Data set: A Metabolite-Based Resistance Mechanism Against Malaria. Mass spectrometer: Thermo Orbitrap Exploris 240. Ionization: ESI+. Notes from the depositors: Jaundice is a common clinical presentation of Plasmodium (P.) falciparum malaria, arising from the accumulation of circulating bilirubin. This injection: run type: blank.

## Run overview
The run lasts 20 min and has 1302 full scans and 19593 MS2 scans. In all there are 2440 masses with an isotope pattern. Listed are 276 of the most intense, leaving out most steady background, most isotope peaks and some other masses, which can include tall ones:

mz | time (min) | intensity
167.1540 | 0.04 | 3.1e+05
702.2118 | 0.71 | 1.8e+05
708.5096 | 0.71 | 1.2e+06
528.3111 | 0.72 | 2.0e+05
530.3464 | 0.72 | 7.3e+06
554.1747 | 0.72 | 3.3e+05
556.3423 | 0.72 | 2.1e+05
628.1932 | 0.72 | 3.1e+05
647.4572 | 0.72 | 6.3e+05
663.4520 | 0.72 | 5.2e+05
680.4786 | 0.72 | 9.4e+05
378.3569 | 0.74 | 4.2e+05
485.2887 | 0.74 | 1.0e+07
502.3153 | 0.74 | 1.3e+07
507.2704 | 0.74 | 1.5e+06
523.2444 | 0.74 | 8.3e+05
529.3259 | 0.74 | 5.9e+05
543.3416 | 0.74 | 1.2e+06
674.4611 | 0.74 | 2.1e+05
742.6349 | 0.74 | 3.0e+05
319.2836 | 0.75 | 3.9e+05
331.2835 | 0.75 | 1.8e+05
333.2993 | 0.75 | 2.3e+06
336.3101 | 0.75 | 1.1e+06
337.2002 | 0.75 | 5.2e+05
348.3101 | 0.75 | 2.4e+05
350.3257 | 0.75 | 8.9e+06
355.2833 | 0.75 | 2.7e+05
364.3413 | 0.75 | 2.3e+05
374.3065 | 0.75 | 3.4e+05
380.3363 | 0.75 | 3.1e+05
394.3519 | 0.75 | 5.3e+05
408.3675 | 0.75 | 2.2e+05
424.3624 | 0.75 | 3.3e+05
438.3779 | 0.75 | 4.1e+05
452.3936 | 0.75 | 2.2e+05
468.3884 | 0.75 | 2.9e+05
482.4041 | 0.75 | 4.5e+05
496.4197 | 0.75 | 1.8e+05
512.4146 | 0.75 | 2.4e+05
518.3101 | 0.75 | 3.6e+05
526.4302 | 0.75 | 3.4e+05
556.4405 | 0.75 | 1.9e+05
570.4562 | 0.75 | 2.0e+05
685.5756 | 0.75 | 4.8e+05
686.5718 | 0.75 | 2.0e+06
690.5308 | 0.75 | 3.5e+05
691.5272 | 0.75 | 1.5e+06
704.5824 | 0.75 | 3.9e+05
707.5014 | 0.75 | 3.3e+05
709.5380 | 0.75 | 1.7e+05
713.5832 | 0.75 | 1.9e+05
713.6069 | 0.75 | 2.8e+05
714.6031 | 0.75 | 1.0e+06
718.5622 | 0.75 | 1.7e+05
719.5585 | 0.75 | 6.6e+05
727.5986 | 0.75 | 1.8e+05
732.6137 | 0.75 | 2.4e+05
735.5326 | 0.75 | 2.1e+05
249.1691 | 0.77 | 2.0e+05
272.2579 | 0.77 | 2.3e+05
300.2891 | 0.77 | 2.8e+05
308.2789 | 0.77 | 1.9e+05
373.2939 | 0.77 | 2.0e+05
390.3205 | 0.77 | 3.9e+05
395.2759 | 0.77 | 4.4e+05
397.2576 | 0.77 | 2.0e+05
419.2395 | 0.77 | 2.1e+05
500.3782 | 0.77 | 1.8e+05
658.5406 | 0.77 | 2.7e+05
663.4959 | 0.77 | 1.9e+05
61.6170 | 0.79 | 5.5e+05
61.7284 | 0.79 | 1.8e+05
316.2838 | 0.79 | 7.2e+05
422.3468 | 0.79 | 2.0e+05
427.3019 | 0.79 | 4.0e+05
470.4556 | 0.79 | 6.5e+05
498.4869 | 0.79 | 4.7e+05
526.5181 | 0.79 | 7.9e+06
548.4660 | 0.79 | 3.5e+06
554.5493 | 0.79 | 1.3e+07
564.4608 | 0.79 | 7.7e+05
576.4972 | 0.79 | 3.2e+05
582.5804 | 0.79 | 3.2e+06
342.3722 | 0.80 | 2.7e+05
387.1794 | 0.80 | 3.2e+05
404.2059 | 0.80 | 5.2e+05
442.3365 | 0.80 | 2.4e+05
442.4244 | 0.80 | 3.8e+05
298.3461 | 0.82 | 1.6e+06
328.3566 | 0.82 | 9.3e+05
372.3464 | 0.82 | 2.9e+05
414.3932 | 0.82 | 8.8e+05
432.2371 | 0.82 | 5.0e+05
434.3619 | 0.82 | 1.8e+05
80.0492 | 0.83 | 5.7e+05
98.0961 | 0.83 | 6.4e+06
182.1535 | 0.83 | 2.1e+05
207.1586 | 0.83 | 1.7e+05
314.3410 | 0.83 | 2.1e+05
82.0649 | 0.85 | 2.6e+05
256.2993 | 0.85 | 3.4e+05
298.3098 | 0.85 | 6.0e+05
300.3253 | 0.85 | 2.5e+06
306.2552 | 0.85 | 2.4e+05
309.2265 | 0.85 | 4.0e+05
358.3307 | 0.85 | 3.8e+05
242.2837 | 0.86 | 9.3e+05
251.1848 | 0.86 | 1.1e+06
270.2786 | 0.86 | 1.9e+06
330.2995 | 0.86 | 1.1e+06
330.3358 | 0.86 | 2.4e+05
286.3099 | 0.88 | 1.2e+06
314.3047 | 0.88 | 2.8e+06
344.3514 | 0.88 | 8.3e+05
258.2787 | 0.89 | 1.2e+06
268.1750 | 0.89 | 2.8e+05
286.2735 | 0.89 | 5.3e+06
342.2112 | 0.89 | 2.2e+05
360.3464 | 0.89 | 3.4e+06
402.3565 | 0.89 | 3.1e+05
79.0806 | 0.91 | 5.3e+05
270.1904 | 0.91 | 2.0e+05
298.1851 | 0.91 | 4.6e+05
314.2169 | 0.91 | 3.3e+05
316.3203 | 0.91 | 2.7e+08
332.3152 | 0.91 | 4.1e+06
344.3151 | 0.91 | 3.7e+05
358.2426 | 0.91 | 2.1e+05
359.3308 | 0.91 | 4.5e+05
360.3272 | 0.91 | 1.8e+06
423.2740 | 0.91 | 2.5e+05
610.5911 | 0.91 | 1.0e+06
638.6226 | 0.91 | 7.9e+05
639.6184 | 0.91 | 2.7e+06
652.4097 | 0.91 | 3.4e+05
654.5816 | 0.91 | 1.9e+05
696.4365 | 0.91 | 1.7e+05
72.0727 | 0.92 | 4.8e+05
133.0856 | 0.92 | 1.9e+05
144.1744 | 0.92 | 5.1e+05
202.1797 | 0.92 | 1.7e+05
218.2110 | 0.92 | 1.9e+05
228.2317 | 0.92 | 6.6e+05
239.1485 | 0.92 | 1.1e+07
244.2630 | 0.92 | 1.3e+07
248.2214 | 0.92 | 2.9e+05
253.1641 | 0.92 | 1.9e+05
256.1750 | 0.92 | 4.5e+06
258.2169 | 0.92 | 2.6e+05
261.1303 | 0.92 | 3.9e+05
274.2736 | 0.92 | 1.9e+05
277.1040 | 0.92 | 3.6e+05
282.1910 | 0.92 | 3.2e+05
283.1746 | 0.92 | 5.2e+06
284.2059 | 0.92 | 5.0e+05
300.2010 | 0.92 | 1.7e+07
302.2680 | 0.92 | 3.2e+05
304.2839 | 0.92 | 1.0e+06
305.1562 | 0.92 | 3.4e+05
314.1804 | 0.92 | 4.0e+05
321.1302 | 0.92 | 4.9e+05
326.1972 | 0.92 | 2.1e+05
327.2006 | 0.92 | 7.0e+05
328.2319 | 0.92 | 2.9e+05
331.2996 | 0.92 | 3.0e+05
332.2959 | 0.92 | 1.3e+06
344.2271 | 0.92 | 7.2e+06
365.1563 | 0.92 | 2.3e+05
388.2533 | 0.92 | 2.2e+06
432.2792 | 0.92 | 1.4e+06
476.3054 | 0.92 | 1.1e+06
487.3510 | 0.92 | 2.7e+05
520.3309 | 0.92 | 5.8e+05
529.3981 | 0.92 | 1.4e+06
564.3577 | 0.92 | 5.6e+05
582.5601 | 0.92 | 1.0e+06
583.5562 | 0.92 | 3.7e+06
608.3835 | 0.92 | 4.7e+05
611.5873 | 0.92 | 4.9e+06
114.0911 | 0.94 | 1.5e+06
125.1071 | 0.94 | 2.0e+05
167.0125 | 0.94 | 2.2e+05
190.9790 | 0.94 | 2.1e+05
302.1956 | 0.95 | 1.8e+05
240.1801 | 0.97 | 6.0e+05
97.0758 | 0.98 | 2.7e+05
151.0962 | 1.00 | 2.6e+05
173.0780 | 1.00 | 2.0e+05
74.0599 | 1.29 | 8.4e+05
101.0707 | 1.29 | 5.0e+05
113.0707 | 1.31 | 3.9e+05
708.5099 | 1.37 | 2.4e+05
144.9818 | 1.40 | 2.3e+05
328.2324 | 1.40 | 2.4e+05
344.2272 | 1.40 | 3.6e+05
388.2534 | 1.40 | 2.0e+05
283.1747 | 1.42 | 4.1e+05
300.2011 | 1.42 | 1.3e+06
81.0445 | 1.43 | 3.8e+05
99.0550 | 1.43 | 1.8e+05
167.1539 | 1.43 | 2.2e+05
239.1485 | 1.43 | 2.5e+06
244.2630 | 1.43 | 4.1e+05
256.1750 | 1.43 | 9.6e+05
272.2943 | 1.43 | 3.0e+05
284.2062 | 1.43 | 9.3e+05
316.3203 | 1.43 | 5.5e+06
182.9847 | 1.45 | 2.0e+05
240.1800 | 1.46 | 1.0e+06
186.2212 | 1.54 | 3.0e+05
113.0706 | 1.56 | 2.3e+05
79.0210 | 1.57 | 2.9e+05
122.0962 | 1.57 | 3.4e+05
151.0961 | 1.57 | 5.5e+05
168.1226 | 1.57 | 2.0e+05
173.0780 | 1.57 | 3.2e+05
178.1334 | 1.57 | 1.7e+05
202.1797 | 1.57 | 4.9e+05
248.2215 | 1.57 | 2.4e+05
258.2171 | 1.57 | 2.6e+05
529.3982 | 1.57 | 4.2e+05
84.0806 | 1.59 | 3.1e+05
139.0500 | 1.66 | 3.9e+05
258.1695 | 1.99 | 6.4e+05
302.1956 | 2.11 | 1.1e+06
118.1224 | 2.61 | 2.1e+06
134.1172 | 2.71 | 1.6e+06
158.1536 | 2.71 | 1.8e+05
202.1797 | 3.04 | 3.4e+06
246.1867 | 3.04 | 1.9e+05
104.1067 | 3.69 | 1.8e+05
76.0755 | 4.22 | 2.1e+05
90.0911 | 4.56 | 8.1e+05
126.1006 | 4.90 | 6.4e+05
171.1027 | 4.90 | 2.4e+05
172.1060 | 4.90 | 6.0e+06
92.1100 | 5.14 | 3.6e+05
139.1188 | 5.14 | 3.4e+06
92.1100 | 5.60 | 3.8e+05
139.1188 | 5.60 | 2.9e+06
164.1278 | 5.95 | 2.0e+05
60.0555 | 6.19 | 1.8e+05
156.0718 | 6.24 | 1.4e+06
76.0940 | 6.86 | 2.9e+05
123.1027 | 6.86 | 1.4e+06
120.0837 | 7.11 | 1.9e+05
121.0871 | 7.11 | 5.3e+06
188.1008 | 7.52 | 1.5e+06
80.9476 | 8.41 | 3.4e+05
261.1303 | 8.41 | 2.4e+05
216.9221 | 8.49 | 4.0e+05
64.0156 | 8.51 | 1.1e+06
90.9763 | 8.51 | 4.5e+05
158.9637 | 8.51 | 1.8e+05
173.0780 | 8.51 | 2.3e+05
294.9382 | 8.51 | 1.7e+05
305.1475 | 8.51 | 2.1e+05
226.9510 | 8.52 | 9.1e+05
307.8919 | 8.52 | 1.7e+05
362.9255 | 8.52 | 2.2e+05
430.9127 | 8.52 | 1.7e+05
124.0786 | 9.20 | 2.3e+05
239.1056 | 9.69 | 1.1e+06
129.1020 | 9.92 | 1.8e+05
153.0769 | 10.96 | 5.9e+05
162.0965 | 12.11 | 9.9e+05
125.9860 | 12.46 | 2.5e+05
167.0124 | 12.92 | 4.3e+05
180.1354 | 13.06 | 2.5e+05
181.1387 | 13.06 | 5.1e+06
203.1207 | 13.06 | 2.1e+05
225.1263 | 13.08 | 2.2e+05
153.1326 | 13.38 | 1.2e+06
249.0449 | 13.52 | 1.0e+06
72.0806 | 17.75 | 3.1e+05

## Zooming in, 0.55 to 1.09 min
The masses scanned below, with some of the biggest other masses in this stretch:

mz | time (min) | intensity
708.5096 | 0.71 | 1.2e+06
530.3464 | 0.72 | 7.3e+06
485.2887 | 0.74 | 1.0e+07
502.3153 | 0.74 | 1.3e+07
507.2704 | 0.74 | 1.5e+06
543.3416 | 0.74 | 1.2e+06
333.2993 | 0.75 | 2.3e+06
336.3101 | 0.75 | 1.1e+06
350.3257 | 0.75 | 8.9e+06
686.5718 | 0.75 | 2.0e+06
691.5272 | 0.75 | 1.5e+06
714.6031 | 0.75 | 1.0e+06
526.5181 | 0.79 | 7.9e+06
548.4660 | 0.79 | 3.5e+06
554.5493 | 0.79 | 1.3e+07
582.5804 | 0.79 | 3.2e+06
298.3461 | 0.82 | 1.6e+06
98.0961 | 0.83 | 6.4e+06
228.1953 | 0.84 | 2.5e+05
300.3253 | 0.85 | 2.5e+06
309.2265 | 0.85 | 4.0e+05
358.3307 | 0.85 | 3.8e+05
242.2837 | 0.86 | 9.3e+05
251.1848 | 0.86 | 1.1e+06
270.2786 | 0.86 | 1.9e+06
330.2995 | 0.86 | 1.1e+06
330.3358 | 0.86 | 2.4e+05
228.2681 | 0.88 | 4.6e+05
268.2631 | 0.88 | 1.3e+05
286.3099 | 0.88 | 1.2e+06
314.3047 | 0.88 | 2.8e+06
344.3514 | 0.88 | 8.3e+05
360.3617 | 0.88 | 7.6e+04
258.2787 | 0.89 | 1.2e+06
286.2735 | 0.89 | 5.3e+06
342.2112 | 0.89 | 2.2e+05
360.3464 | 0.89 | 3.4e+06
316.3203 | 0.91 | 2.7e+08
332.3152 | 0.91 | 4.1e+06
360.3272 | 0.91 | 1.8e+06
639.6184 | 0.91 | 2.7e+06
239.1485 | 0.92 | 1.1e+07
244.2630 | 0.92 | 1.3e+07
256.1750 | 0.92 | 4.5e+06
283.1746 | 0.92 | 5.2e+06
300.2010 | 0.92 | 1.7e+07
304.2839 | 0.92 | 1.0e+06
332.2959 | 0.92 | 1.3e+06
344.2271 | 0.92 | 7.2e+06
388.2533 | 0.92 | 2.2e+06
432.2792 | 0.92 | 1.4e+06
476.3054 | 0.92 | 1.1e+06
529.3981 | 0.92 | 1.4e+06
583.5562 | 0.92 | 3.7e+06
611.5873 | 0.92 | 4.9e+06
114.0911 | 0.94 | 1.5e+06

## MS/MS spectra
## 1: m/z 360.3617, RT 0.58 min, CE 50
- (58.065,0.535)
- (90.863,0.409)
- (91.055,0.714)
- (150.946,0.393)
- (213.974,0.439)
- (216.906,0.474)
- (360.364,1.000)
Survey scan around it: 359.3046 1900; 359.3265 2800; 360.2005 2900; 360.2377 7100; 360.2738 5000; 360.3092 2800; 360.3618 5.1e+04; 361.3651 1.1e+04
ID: [M]+ of C25H46N; a weak lead is Cetalkonium, CCCCCCCCCCCCCCCC[N+](C)(C)Cc1ccccc1 or something close to it.

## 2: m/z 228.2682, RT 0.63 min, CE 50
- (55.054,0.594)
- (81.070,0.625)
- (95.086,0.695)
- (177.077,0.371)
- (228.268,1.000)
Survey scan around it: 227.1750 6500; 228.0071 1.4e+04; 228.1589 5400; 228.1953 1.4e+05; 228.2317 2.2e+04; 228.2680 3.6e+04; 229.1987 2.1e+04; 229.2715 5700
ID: The ion is C15H34N+. The spectrum may be mixed.

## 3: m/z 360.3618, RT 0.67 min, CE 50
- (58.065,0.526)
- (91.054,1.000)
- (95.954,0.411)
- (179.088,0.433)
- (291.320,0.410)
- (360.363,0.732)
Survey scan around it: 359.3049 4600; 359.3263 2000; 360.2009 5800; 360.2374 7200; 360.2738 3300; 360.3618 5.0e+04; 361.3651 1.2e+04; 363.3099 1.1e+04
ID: [M]+ of C25H46N; a weak lead is Cetalkonium, CCCCCCCCCCCCCCCC[N+](C)(C)Cc1ccccc1 or something close to it. (p = 0.67). Likely class: Benzene and substituted derivatives.
Peak formulas, by exact mass: m/z 58.065 C3H8N+ | m/z 91.054 C7H7+ | m/z 360.363 precursor
Structure candidates for C25H46N [M]+, most likely first: Cetalkonium, CCCCCCCCCCCCCCCC[N+](C)(C)Cc1ccccc1 (0.32) | other (0.68)

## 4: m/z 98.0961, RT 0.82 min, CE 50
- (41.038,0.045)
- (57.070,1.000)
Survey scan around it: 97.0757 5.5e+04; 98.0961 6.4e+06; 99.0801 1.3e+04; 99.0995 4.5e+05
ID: The ion is C6H12N+. (p = 0.99).
Peak formulas, by exact mass: m/z 41.038 C3H5+ (C3H7N lost) | m/z 57.070 C4H9+ (C2H3N lost)

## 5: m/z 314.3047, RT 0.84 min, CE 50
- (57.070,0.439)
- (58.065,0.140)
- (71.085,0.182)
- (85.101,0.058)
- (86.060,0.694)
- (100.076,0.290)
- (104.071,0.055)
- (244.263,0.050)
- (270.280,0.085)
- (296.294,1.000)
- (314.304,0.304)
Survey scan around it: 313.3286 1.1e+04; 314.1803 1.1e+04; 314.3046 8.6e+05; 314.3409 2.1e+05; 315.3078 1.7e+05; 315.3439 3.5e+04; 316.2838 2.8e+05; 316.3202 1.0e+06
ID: C19H40NO2+; most likely C19H39NO2 as [M+H]+. No structure assigned. (p = 0.76).
Peak formulas, by exact mass: m/z 57.070 C4H9+ | m/z 58.065 C3H8N+ | m/z 71.085 C5H11+ | m/z 85.101 C6H13+ | m/z 86.060 C4H8NO+ | m/z 100.076 C5H10NO+ | m/z 104.071 C4H10NO2+ | m/z 244.263 C15H34NO+ (C4H6O lost) | m/z 270.280 C17H36NO+ (C2H4O lost) | m/z 296.294 C19H38NO+ (H2O lost) | m/z 314.304 precursor

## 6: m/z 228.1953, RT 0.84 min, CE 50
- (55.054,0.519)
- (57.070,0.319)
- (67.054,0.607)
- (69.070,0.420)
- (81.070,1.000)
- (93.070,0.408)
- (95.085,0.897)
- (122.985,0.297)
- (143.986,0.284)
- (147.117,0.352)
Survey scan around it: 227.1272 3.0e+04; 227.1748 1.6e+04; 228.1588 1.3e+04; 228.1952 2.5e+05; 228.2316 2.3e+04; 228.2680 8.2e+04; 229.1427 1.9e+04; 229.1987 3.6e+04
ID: The ion is C13H26NO2+. (p = 1.00).
Peak formulas, by exact mass: m/z 55.054 C4H7+ | m/z 57.070 C4H9+ | m/z 67.054 C5H7+ | m/z 69.070 C5H9+ | m/z 81.070 C6H9+ | m/z 93.070 C7H9+ | m/z 95.085 C7H11+ | m/z 147.117 C11H15+

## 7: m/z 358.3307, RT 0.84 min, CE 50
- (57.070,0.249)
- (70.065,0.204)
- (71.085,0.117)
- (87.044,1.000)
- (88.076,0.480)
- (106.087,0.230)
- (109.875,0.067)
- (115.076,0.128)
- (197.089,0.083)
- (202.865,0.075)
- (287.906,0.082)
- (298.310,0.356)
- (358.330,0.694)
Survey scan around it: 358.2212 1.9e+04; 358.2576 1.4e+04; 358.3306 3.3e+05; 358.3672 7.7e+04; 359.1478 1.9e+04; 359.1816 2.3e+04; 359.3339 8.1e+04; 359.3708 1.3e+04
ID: Tentative composition C21H44NO3+. (p = 0.52).
Peak formulas, by exact mass: m/z 57.070 C4H9+ | m/z 70.065 C4H8N+ | m/z 71.085 C5H11+ | m/z 87.044 C4H7O2+ | m/z 88.076 C4H10NO+ | m/z 106.087 C4H12NO2+ | m/z 115.076 C6H11O2+ | m/z 298.310 C19H40NO+ (C2H4O2 lost) | m/z 358.330 precursor
Structure candidates for C21H43NO3 [M+H]+, most likely first: CCCCCCCCCCCCCCCN(CCO)CCOC(C)=O (in silico) (0.10) | other (0.90)

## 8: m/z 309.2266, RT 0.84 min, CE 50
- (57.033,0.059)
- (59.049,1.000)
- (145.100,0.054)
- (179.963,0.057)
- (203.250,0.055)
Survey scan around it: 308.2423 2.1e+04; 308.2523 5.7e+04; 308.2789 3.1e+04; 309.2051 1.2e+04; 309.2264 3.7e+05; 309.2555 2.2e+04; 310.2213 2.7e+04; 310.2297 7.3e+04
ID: The ion is C15H33O6+. May be an in-source fragment. (p = 0.92).
Peak formulas, by exact mass: m/z 57.033 C3H5O+ | m/z 59.049 C3H7O+

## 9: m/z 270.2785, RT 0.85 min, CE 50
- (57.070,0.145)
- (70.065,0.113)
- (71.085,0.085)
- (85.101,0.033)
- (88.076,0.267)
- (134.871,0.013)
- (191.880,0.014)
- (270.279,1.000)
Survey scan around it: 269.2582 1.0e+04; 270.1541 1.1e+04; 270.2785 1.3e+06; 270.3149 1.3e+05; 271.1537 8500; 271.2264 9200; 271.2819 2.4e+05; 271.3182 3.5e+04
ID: The ion is C17H36NO+. (p = 1.00).
Peak formulas, by exact mass: m/z 57.070 C4H9+ | m/z 70.065 C4H8N+ | m/z 71.085 C5H11+ | m/z 85.101 C6H13+ | m/z 88.076 C4H10NO+ | m/z 270.279 precursor

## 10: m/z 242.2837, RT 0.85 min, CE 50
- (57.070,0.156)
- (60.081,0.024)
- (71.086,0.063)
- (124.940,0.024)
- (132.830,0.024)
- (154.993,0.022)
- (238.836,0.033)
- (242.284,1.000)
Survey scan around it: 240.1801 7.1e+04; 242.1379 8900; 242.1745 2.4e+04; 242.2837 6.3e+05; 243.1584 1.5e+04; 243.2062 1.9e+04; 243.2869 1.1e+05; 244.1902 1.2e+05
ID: The ion is C16H36N+. (p = 1.00).
Peak formulas, by exact mass: m/z 57.070 C4H9+ | m/z 60.081 C3H10N+ | m/z 71.086 C5H11+ | m/z 242.284 precursor

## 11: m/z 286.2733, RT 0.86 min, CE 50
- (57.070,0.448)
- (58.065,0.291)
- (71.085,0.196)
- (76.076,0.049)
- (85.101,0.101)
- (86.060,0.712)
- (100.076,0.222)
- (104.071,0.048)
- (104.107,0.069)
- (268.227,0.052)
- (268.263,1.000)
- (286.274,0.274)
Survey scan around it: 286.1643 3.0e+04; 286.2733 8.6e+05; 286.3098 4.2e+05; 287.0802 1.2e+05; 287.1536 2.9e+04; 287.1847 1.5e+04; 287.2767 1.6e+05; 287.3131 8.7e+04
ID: C17H36NO2+; most likely C17H35NO2 as [M+H]+. No structure assigned. (p = 0.88).
Peak formulas, by exact mass: m/z 57.070 C4H9+ | m/z 58.065 C3H8N+ | m/z 71.085 C5H11+ | m/z 76.076 C3H10NO+ | m/z 85.101 C6H13+ | m/z 86.060 C4H8NO+ | m/z 100.076 C5H10NO+ | m/z 104.071 C4H10NO2+ | m/z 104.107 C5H14NO+ | m/z 268.263 C17H34NO+ (H2O lost) | m/z 286.274 precursor

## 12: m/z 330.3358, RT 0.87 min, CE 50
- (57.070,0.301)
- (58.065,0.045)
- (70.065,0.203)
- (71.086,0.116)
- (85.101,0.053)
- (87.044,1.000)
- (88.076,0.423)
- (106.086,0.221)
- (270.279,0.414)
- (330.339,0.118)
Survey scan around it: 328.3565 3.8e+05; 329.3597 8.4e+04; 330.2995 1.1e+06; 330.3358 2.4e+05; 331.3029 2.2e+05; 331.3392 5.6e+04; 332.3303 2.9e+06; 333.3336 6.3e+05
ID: The ion is C20H44NO2+. (p = 0.96).
Peak formulas, by exact mass: m/z 57.070 C4H9+ | m/z 58.065 C3H8N+ | m/z 70.065 C4H8N+ | m/z 71.086 C5H11+ | m/z 85.101 C6H13+ | m/z 87.044 C4H7O2+ | m/z 88.076 C4H10NO+ | m/z 106.086 C4H12NO2+ | m/z 270.279 C17H36NO+ (C3H8O lost) | m/z 330.339 precursor
Structure candidates, most likely first: 2-[hexadecyl(2-hydroxyethyl)amino]ethanol, CCCCCCCCCCCCCCCCN(CCO)CCO as [M+H]+ (0.36) | eicosanoate, CCCCCCCCCCCCCCCCCCCC(=O)O as [M+NH4]+ (0.04) | other (0.60)

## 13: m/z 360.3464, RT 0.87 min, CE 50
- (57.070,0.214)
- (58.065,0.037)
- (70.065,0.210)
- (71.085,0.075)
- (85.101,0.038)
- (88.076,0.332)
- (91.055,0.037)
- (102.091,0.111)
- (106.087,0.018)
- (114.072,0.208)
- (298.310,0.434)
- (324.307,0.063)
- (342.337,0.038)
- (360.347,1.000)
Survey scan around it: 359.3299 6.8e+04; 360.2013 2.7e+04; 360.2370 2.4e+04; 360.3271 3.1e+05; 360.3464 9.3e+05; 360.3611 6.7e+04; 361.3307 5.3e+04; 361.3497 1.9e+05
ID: C21H46NO3+; most likely C21H45NO3 as [M+H]+. No structure assigned. (p = 0.96).
Peak formulas, by exact mass: m/z 57.070 C4H9+ | m/z 58.065 C3H8N+ | m/z 70.065 C4H8N+ | m/z 71.085 C5H11+ | m/z 85.101 C6H13+ | m/z 88.076 C4H10NO+ | m/z 91.055 C7H7+ | m/z 102.091 C5H12NO+ | m/z 106.087 C4H12NO2+ | m/z 298.310 C19H40NO+ (C2H6O2 lost) | m/z 342.337 C21H44NO2+ (H2O lost) | m/z 360.347 precursor
Structure candidates for C21H45NO3 [M+H]+, most likely first: CCCCCCCCCCCCCCCN(CCO)CCOCCO (in silico) (0.22) | other (0.78)

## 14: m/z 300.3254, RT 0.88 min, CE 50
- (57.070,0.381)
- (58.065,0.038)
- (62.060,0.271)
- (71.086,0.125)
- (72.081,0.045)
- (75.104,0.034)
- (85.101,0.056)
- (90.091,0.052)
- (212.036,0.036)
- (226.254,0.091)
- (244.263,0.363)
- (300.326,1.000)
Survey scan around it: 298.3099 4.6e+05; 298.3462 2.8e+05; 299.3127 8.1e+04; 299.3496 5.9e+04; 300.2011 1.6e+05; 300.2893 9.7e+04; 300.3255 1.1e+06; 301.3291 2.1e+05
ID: The ion is C19H42NO+. (p = 1.00).
Peak formulas, by exact mass: m/z 57.070 C4H9+ | m/z 58.065 C3H8N+ | m/z 62.060 C2H8NO+ | m/z 71.086 C5H11+ | m/z 72.081 C4H10N+ | m/z 85.101 C6H13+ | m/z 90.091 C4H12NO+ | m/z 244.263 C15H34NO+ (C4H8 lost) | m/z 300.326 precursor

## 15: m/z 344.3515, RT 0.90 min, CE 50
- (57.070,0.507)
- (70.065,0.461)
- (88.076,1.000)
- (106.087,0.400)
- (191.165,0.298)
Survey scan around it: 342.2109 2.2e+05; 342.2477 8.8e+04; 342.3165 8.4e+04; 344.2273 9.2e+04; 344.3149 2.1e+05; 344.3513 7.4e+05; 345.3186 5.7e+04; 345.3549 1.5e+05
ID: The ion is C21H46NO2+. (p = 1.00).
Peak formulas, by exact mass: m/z 57.070 C4H9+

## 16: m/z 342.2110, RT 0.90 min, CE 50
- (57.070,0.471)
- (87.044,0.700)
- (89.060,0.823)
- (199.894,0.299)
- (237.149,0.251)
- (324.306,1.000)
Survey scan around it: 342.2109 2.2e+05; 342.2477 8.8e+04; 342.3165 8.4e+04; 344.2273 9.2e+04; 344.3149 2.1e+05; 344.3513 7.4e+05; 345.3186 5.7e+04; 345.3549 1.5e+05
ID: The ion is C14H32NO8+. A better scan would help confirm this. (p = 0.91).
Peak formulas, by exact mass: m/z 57.070 C4H9+ | m/z 87.044 C4H7O2+ | m/z 89.060 C4H9O2+
Structure candidates for C14H28O8 [M+NH4]+, most likely first: formylmethyl hexaethylene glycol, O=CCOCCOCCOCCOCCOCCOCCO (0.11) | other (0.89)

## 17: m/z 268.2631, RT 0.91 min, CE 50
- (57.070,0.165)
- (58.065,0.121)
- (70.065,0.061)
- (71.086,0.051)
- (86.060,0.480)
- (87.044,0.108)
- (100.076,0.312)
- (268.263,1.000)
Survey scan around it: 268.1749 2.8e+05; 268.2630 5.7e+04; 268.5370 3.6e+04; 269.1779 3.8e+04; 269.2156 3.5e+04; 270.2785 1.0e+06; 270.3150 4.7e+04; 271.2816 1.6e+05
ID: Appears at about the same time as scan 11, and the two masses fit one molecule, C17H35NO2, as [M+H]+ there and [M+H-H2O]+ here. So this ion is probably C17H34NO+.
Peak formulas, by exact mass: m/z 57.070 C4H9+ | m/z 58.065 C3H8N+ | m/z 70.065 C4H8N+ | m/z 71.086 C5H11+ | m/z 86.060 C4H8NO+ | m/z 100.076 C5H10NO+ | m/z 268.263 precursor

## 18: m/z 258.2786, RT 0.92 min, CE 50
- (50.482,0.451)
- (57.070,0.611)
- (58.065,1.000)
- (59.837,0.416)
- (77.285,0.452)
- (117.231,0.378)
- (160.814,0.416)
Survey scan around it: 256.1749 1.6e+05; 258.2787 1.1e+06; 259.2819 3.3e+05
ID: The ion is C16H36NO+. Some main peaks are unassigned, so the spectrum may be mixed.

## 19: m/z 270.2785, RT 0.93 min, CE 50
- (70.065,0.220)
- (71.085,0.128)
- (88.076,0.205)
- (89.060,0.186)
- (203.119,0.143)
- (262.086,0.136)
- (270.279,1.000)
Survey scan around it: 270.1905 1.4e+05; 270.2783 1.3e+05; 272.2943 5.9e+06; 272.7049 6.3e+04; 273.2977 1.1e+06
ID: C17H36NO+; most likely C17H35NO as [M+H]+. No structure assigned. (p = 0.83) The spectrum may be mixed.
Peak formulas, by exact mass: m/z 70.065 C4H8N+ | m/z 71.085 C5H11+ | m/z 88.076 C4H10NO+ | m/z 270.279 precursor
Structure candidates for C17H35NO [M+H]+, most likely first: 4-tridecylmorpholine, CCCCCCCCCCCCCN1CCOCC1 (0.39) | other (0.61)

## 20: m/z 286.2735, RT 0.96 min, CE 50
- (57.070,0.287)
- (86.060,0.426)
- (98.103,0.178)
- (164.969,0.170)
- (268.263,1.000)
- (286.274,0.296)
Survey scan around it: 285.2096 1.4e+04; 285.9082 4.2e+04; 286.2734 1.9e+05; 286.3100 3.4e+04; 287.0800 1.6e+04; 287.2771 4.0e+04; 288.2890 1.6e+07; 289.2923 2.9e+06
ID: The ion is C17H36NO2+. (p = 1.00).
Peak formulas, by exact mass: m/z 57.070 C4H9+ | m/z 86.060 C4H8NO+ | m/z 268.263 C17H34NO+ (H2O lost) | m/z 286.274 precursor

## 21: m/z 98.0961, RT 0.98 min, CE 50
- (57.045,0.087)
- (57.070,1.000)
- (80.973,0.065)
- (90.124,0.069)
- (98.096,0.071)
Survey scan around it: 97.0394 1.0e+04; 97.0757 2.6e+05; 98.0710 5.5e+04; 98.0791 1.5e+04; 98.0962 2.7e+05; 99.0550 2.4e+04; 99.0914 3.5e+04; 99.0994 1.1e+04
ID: The ion is C6H12N+. (p = 1.00).
Peak formulas, by exact mass: m/z 57.070 C4H9+ (C2H3N lost) | m/z 98.096 precursor

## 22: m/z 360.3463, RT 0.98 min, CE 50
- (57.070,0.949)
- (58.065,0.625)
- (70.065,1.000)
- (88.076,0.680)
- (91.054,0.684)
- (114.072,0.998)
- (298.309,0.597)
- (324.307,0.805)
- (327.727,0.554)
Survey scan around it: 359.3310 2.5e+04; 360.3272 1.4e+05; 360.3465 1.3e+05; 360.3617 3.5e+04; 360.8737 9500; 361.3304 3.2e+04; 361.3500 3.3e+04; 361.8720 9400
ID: The ion is C21H46NO3+. (p = 0.96) Likely class: Fatty Acyls. A better scan would help confirm this. The spectrum may be mixed.
Peak formulas, by exact mass: m/z 57.070 C4H9+ | m/z 91.054 C7H7+

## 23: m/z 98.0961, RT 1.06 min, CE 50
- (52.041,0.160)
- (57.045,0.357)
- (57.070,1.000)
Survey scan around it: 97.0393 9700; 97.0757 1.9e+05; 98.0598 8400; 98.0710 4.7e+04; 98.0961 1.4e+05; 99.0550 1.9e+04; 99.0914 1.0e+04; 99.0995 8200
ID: The ion is C6H12N+. (p = 0.97).
Peak formulas, by exact mass: m/z 57.070 C4H9+ (C2H3N lost)

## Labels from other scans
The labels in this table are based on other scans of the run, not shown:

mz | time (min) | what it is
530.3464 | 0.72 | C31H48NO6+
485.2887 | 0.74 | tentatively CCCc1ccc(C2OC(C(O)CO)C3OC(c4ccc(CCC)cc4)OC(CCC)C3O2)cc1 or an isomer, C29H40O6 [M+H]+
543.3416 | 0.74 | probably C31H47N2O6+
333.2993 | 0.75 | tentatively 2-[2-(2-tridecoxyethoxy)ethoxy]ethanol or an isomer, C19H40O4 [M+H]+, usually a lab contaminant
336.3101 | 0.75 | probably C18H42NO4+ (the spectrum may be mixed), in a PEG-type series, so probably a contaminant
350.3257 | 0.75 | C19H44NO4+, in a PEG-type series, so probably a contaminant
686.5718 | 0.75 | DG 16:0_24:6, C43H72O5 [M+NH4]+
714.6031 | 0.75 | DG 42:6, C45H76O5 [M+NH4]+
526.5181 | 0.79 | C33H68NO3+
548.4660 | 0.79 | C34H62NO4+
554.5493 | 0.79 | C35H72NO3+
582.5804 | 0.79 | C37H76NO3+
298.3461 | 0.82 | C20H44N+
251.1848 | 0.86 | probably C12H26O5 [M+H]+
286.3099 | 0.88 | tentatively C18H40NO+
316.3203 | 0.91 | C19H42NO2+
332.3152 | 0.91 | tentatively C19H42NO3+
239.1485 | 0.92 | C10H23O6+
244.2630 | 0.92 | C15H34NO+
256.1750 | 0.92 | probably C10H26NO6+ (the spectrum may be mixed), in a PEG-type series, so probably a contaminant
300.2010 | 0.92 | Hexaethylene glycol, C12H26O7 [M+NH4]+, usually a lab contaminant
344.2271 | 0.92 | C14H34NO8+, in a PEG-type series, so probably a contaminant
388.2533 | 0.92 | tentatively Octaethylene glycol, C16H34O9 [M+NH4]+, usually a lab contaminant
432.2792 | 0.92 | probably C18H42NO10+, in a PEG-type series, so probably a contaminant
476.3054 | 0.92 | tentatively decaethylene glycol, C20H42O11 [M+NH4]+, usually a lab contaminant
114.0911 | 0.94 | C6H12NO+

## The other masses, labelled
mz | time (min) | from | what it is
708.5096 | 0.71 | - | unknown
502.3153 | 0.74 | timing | probably [M+NH4]+ of the molecule that gives 485.2887 (C29H40O6)
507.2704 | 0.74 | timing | probably [M+Na]+ of the molecule that gives 485.2887 (C29H40O6)
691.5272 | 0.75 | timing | probably [M+Na]+ of the molecule that gives 686.5718 (DG 16:0_24:6)
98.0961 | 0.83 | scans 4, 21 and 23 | C6H12N+
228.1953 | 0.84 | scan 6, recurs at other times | C13H26NO2+ (perhaps background, or a peak's tail)
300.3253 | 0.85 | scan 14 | C19H42NO+
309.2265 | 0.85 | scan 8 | C15H33O6+
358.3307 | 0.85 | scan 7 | tentatively C21H44NO3+
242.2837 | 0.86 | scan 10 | C16H36N+
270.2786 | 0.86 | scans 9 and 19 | probably C17H35NO [M+H]+ (the spectrum may be mixed)
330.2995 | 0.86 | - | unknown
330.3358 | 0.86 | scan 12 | C20H44NO2+
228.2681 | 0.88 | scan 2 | probably C15H34N+ (the spectrum may be mixed)
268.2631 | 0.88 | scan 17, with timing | probably [M+H-H2O]+ of the molecule that gives 286.2735 (C17H35NO2)
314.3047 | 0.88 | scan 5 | probably C19H39NO2 [M+H]+
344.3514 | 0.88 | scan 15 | C21H46NO2+
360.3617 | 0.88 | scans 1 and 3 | tentatively Cetalkonium or an isomer, C25H46N [M]+, usually a lab contaminant
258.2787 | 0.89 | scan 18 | probably C16H36NO+ (the spectrum may be mixed)
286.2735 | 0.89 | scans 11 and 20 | probably C17H35NO2 [M+H]+
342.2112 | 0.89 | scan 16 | probably C14H32NO8+
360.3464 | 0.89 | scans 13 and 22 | probably C21H45NO3 [M+H]+
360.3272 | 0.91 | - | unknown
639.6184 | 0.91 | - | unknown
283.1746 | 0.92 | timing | probably [M+H]+ of the molecule that gives 300.2010 (Hexaethylene glycol), usually a lab contaminant
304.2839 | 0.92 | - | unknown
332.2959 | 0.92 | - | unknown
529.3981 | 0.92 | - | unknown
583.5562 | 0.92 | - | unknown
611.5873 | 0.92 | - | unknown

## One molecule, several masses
- At 0.74 min, 3 masses probably come from one molecule, tentatively CCCc1ccc(C2OC(C(O)CO)C3OC(c4ccc(CCC)cc4)OC(CCC)C3O2)cc1 or an isomer (C29H40O6): 485.2887 [M+H]+, 507.2704 [M+Na]+ and 502.3153 [M+NH4]+.
- At 0.75 min, 2 masses probably come from one molecule, DG 16:0_24:6 (C43H72O5): 686.5718 [M+NH4]+ and 691.5272 [M+Na]+.
- At 0.89 min, 2 masses probably come from one molecule, C17H35NO2: 286.2735 [M+H]+ and 268.2631 [M+H-H2O]+.
- At 0.92 min, 2 masses probably come from one molecule, Hexaethylene glycol (C12H26O7), usually a lab contaminant: 300.2010 [M+NH4]+ and 283.1746 [M+H]+.